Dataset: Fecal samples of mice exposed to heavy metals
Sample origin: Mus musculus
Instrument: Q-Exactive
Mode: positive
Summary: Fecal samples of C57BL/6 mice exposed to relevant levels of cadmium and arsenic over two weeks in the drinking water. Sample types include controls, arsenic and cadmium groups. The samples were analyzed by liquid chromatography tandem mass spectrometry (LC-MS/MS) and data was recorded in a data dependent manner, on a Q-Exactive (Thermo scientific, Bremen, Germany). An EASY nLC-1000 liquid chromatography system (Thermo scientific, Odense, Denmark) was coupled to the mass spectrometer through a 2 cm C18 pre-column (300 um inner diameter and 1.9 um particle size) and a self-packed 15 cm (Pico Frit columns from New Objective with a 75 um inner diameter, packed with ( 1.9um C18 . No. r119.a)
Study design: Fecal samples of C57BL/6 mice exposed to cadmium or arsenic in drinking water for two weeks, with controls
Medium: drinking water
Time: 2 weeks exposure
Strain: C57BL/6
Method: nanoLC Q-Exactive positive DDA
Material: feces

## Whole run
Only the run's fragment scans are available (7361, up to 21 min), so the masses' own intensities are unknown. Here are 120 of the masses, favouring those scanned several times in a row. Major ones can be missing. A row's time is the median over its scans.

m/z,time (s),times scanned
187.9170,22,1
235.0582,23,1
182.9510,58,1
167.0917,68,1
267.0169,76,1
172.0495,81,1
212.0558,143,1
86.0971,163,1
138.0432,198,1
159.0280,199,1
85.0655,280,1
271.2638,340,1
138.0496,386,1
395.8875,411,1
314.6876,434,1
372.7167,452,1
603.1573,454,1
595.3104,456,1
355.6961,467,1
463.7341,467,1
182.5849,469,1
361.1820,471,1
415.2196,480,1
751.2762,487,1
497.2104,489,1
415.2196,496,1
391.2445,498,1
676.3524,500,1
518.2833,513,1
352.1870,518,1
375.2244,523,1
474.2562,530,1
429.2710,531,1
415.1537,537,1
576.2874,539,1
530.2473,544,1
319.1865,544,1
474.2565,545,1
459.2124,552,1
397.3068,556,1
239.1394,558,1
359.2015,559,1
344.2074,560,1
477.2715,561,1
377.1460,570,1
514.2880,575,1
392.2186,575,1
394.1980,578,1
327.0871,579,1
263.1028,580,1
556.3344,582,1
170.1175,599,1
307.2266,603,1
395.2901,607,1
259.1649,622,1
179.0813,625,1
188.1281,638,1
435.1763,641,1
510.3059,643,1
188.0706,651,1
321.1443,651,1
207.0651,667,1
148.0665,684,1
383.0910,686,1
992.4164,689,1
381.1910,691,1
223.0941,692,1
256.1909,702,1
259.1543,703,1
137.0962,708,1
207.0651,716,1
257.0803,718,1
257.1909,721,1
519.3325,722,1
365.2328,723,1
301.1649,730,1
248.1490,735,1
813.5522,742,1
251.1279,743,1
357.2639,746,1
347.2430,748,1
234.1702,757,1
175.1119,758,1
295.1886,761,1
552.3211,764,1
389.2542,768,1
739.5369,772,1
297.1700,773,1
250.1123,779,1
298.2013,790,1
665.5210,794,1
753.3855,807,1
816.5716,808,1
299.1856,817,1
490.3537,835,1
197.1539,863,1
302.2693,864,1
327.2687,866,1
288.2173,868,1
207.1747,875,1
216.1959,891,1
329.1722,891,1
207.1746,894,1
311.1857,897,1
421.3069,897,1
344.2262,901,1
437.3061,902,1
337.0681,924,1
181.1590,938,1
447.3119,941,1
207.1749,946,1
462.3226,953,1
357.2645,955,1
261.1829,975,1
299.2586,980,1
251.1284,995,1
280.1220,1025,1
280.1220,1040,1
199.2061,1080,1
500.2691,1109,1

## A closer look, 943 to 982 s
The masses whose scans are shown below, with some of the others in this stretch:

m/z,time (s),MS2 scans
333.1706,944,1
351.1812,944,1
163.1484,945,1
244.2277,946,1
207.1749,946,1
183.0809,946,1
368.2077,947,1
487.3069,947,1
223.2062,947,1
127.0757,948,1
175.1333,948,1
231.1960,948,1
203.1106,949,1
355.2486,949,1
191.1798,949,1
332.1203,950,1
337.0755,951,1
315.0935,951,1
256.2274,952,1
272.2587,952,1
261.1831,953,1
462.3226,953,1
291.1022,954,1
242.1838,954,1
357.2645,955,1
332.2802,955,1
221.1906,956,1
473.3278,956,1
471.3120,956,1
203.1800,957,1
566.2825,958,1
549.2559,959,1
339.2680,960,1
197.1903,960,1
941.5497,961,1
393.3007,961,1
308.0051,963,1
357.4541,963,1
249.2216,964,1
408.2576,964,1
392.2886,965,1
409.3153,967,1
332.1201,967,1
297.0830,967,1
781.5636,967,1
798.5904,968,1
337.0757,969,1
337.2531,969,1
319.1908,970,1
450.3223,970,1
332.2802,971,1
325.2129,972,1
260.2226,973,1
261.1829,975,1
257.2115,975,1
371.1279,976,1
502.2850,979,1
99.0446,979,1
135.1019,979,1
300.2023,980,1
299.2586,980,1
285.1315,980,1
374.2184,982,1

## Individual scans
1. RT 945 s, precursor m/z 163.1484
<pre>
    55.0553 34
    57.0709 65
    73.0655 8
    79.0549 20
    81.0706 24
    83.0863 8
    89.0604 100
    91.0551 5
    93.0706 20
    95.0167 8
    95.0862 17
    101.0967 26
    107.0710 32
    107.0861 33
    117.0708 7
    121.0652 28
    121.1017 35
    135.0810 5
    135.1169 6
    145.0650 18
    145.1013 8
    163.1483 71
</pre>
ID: Composition C12H19+; not identified further. Possibly formed in the source.

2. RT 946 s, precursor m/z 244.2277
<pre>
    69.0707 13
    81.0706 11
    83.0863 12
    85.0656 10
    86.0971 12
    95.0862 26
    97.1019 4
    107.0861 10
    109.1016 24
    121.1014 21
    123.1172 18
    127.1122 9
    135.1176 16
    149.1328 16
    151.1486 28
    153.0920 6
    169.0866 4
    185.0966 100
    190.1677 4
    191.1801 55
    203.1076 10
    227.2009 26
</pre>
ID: Ion C14H30NO2+, likely [M+NH4]+ of C14H26O2; structure open.

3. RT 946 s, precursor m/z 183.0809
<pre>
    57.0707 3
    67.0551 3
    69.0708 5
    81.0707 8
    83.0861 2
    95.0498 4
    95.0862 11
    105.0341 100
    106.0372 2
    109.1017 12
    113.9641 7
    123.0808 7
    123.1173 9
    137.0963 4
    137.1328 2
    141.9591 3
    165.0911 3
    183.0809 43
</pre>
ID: Likely Benzophenone, O=C(c1ccccc1)c1ccccc1 (C13H10O, [M+H]+).
Possible structures for C13H10O [M+H]+ (probability): Benzophenone, O=C(c1ccccc1)c1ccccc1 (71%) | not listed (29%)

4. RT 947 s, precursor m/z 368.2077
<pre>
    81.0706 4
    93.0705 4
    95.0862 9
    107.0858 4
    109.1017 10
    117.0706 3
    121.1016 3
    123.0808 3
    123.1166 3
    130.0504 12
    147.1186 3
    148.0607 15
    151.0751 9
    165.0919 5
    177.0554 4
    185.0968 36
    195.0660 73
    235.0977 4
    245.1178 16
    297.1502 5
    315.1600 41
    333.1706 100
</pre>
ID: Ion C19H30NO6+, likely [M+NH4]+ of C19H26O6; structure open.

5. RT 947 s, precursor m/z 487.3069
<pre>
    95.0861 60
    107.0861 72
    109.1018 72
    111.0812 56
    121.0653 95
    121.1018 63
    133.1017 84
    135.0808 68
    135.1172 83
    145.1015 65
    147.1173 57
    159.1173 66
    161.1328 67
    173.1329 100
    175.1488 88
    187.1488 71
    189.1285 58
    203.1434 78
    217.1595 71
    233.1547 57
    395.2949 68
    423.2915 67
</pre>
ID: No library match. No formula scored well. Neutral losses: CH2O2 + H2O to 423.2915. By mass alone: 173.1329 C13H17+, 135.1172 C10H15+, 133.1017 C10H13+, 109.1018 C8H13+, 107.0861 C8H11+.

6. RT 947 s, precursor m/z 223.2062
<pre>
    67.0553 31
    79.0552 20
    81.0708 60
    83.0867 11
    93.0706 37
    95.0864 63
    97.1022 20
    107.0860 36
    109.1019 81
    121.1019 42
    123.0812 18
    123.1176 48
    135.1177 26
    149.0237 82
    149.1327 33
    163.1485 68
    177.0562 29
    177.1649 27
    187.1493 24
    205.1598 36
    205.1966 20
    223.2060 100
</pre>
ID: Ion C15H27O+, likely [M+H]+ of C15H26O; structure open.

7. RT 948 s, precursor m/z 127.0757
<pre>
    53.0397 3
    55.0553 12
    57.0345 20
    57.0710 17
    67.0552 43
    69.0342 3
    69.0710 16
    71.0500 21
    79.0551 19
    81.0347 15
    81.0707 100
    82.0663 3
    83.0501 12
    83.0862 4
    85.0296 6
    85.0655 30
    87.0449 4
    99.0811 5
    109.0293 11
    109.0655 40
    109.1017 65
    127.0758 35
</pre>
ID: Ion C7H11O2+, likely [M+H]+ of C7H10O2; structure open.

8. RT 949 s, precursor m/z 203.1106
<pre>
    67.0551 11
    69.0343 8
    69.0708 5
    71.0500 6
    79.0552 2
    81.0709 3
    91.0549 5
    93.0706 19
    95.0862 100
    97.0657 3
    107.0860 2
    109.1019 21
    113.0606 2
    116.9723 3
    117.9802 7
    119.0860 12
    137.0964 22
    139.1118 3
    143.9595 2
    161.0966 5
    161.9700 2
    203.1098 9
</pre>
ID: Ion formula probably C10H19O2S+.

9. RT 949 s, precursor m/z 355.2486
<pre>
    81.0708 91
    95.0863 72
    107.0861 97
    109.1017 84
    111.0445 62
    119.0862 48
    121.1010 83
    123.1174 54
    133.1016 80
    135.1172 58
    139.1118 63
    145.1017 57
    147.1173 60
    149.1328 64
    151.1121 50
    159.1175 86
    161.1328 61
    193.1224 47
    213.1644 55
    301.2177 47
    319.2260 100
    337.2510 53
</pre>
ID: Peaks explained: 159.1175 C12H15+, 133.1016 C10H13+, 121.1010 C9H13+, 109.1017 C8H13+, 107.0861 C8H11+, 81.0708 C6H9+. Ion C20H35O5+, likely [M+H]+ of C20H34O5; structure open. Likely class: Prenol lipids.

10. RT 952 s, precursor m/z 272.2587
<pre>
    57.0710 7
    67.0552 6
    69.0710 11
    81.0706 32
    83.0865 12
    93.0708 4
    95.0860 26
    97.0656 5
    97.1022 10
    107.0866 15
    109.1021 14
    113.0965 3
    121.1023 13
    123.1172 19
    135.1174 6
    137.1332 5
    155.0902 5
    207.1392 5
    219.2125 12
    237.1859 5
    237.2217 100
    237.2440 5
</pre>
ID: Ion C16H34NO2+, likely [M+NH4]+ of C16H30O2; structure open.

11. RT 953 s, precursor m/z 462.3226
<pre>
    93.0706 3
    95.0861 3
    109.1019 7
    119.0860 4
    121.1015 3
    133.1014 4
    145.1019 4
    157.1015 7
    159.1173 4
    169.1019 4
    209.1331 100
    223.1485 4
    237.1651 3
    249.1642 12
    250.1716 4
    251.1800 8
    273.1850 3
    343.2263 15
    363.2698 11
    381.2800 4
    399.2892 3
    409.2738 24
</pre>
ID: Ion formula probably C27H44NO5+.

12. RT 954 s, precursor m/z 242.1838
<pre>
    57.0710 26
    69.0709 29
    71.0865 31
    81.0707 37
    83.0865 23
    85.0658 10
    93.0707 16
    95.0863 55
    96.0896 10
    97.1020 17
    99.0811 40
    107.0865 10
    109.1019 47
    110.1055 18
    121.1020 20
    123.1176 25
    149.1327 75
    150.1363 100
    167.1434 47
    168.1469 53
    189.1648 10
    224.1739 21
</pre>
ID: Ion formula probably C14H25O3+. What was isolated is the M+1 isotope of that ion.

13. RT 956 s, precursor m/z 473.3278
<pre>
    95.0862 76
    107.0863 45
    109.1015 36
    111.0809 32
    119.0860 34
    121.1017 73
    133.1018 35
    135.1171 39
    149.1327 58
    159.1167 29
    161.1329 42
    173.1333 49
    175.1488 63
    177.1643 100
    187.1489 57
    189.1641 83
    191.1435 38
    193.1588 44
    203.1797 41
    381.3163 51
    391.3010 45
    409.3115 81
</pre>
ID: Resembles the [M+H]+ spectrum of Platanic acid (CC(=O)C1CCC2(C(=O)O)CCC3(C)C(CCC4C5(C)CCC(O)C(C)(C)C5CCC43C)C12, m/z 459.3469); the precursor differs by +O -H2. So [M+H]+ of C29H44O5. The link is tentative.

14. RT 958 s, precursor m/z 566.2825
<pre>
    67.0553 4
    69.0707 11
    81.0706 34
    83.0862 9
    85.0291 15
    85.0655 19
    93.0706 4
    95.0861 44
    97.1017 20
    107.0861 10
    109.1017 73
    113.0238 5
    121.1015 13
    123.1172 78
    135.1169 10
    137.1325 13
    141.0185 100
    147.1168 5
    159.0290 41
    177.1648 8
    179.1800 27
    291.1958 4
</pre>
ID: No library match. No formula scored well. By mass alone: 123.1172 C9H15+, 109.1017 C8H13+, 97.1017 C7H13+, 95.0861 C7H11+, 81.0706 C6H9+.

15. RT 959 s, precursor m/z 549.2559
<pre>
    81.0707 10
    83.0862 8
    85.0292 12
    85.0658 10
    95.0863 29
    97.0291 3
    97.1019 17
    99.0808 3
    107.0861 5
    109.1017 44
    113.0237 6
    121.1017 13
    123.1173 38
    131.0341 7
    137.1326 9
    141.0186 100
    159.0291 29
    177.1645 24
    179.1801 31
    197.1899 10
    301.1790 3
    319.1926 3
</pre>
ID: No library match. Ranked ion formulas (unconfirmed): C25H41O13+ 0.81. Top candidate: [M+H]+ of C25H40O13. By mass alone: 123.1173 C9H15+, 121.1017 C9H13+, 109.1017 C8H13+, 97.1019 C7H13+, 95.0863 C7H11+.

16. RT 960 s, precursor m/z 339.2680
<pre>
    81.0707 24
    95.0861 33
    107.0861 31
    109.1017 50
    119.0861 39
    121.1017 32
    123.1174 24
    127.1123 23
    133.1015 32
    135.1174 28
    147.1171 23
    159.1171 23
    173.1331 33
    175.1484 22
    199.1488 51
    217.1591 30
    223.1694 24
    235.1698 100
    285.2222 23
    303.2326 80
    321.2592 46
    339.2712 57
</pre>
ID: Ion formula probably C24H35O+. A better scan would help confirm this.

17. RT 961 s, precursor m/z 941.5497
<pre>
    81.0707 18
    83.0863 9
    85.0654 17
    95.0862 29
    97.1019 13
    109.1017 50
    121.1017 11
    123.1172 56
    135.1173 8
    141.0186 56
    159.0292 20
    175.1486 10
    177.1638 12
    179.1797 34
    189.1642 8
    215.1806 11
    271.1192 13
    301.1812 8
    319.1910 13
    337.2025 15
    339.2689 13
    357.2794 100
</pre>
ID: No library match. No formula scored well. By mass alone: 123.1172 C9H15+, 109.1017 C8H13+, 95.0862 C7H11+, 85.0654 C5H9O+, 81.0707 C6H9+.

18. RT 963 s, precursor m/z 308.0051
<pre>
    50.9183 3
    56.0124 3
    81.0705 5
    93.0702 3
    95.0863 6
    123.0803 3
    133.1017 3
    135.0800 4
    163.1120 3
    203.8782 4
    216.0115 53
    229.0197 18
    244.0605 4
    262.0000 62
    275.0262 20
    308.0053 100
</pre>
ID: Ion C13H10NO4S2+, likely [M+H]+ of C13H9NO4S2; structure open.

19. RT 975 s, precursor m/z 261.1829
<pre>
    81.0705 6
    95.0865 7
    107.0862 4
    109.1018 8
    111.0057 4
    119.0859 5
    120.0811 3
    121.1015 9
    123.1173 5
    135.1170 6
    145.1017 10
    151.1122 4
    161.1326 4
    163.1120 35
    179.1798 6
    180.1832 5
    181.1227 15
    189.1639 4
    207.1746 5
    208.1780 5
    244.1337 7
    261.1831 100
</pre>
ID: Composition C15H26NaO2+; not identified further. This ion alone may not settle the call.

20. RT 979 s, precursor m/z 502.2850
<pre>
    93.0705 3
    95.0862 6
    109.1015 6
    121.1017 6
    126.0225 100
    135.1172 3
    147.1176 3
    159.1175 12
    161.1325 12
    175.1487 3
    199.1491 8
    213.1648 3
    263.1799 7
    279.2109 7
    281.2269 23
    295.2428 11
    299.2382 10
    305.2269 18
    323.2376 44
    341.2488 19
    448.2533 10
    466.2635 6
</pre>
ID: Ion C25H44NO7S+, likely [M+H]+ of C25H43NO7S; structure open. Likely class: Steroids and steroid derivatives.
Possible structures for C25H43NO7S [M+H]+ (probability): CC(CC(=O)NCCS(=O)(=O)O)C1CCC2C3C(O)C(O)C4CC(O)CCC4(C)C3CCC12C (in silico) (12%) | not listed (88%)

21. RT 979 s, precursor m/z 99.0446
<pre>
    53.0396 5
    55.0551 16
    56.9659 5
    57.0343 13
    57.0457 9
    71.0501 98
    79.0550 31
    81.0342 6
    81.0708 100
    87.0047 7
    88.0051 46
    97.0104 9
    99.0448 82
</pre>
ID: Assigned product ions: 71.0501 C4H7O+, 55.0551 C4H7+. Ion formula probably C5H7O2+.

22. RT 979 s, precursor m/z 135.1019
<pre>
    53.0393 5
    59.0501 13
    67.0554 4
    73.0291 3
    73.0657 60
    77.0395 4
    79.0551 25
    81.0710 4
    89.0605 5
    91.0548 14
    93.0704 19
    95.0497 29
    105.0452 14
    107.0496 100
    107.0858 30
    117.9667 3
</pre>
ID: Peaks explained: 73.0657 C4H9O+, 59.0501 C3H7O+. Composition C6H15O3+; not identified further.

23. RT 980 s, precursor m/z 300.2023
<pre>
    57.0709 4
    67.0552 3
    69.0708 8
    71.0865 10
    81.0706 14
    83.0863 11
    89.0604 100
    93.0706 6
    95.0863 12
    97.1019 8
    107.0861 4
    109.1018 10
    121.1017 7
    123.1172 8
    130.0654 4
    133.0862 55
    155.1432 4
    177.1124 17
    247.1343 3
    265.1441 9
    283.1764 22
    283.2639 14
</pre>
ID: Likely Hexaethylene glycol, OCCOCCOCCOCCOCCOCCO (C12H26O7, [M+NH4]+). Likely class: Organooxygen compounds.
Possible structures for C12H26O7 [M+NH4]+ (probability): Hexaethylene glycol, OCCOCCOCCOCCOCCOCCO (88%) | not listed (12%)

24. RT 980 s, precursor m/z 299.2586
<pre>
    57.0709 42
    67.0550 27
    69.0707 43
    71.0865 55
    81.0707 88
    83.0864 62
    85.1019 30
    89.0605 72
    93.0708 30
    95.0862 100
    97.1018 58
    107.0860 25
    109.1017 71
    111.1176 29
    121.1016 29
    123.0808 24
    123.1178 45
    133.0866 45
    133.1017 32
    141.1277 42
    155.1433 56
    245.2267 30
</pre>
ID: Assigned ions: 109.1017 C8H13+, 95.0862 C7H11+, 81.0707 C6H9+. Ion C18H35O3+, likely [M+H]+ of C18H34O3; structure open.

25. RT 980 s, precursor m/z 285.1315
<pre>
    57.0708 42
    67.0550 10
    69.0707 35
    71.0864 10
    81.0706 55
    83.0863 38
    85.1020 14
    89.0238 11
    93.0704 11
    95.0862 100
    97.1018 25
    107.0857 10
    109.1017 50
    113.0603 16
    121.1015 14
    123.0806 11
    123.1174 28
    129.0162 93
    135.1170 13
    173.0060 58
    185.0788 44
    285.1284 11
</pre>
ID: Assigned product ions: 185.0788 C7H14NaO4+, 173.0060 C4H6NaO6+, 129.0162 C3H6NaO4+, 109.1017 C8H13+, 95.0862 C7H11+, 81.0706 C6H9+. Ion C12H22NaO6+, likely [M+Na]+ of C12H22O6; structure open.

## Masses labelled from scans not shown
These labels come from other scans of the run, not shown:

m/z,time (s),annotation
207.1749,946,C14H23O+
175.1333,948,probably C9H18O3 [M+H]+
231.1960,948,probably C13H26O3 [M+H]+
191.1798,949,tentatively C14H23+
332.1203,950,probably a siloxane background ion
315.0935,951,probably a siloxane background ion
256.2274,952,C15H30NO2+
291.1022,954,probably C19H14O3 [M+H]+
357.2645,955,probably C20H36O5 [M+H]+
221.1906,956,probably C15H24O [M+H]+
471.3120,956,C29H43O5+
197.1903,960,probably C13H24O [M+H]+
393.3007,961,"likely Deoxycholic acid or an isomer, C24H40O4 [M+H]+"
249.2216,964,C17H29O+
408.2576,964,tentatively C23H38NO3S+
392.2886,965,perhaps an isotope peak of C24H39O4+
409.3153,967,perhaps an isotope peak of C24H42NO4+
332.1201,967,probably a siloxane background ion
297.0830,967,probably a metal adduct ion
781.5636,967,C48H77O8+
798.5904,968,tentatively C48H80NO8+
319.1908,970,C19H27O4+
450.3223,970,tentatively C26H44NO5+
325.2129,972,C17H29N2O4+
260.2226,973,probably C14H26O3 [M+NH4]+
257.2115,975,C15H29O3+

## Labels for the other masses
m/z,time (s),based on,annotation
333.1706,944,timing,probably [M+H-H2O]+ of the molecule that gives 368.2077 (C19H26O6)
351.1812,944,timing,probably [M+H]+ of the molecule that gives 368.2077 (C19H26O6)
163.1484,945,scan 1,probably C12H19+
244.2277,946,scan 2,probably C14H26O2 [M+NH4]+
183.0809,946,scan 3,"likely Benzophenone, C13H10O [M+H]+, usually a lab contaminant"
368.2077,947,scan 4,probably C19H26O6 [M+NH4]+
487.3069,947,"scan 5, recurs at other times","not assigned (perhaps background, or a peak's tail)"
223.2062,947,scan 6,probably C15H26O [M+H]+
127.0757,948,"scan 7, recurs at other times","probably C7H10O2 [M+H]+ (perhaps background, or a peak's tail)"
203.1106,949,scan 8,tentatively C10H19O2S+
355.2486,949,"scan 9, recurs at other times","probably C20H34O5 [M+H]+ (perhaps background, or a peak's tail)"
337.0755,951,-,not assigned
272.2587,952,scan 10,probably C16H30O2 [M+NH4]+
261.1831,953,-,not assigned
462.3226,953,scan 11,tentatively C27H44NO5+
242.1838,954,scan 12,perhaps an isotope peak of C14H25O3+
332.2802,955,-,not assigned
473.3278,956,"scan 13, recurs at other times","probably C29H44O5 [M+H]+ (perhaps background, or a peak's tail)"
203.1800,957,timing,probably [M+H-H2O]+ of the molecule that gives 221.1906 (C15H24O)
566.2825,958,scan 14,not assigned
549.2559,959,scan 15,not assigned
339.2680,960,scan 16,tentatively C24H35O+
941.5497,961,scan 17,not assigned
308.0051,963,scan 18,probably C13H9NO4S2 [M+H]+
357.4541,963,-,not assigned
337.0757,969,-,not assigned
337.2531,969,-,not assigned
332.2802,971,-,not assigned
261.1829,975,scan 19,probably C15H26NaO2+
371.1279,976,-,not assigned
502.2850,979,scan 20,probably C25H43NO7S [M+H]+
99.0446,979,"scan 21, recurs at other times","tentatively C5H7O2+ (perhaps background, or a peak's tail)"
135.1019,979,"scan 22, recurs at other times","probably C6H15O3+ (perhaps background, or a peak's tail)"
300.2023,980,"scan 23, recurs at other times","likely Hexaethylene glycol, C12H26O7 [M+NH4]+, usually a lab contaminant (perhaps background, or a peak's tail)"
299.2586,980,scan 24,probably C18H34O3 [M+H]+
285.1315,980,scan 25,probably C12H22O6 [M+Na]+
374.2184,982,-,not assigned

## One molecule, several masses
- At 947 s, 3 masses probably come from one molecule, C19H26O6: 368.2077 [M+NH4]+, 351.1812 [M+H]+ and 333.1706 [M+H-H2O]+.
- At 956 s, 2 masses probably come from one molecule, C15H24O: 221.1906 [M+H]+ and 203.1800 [M+H-H2O]+.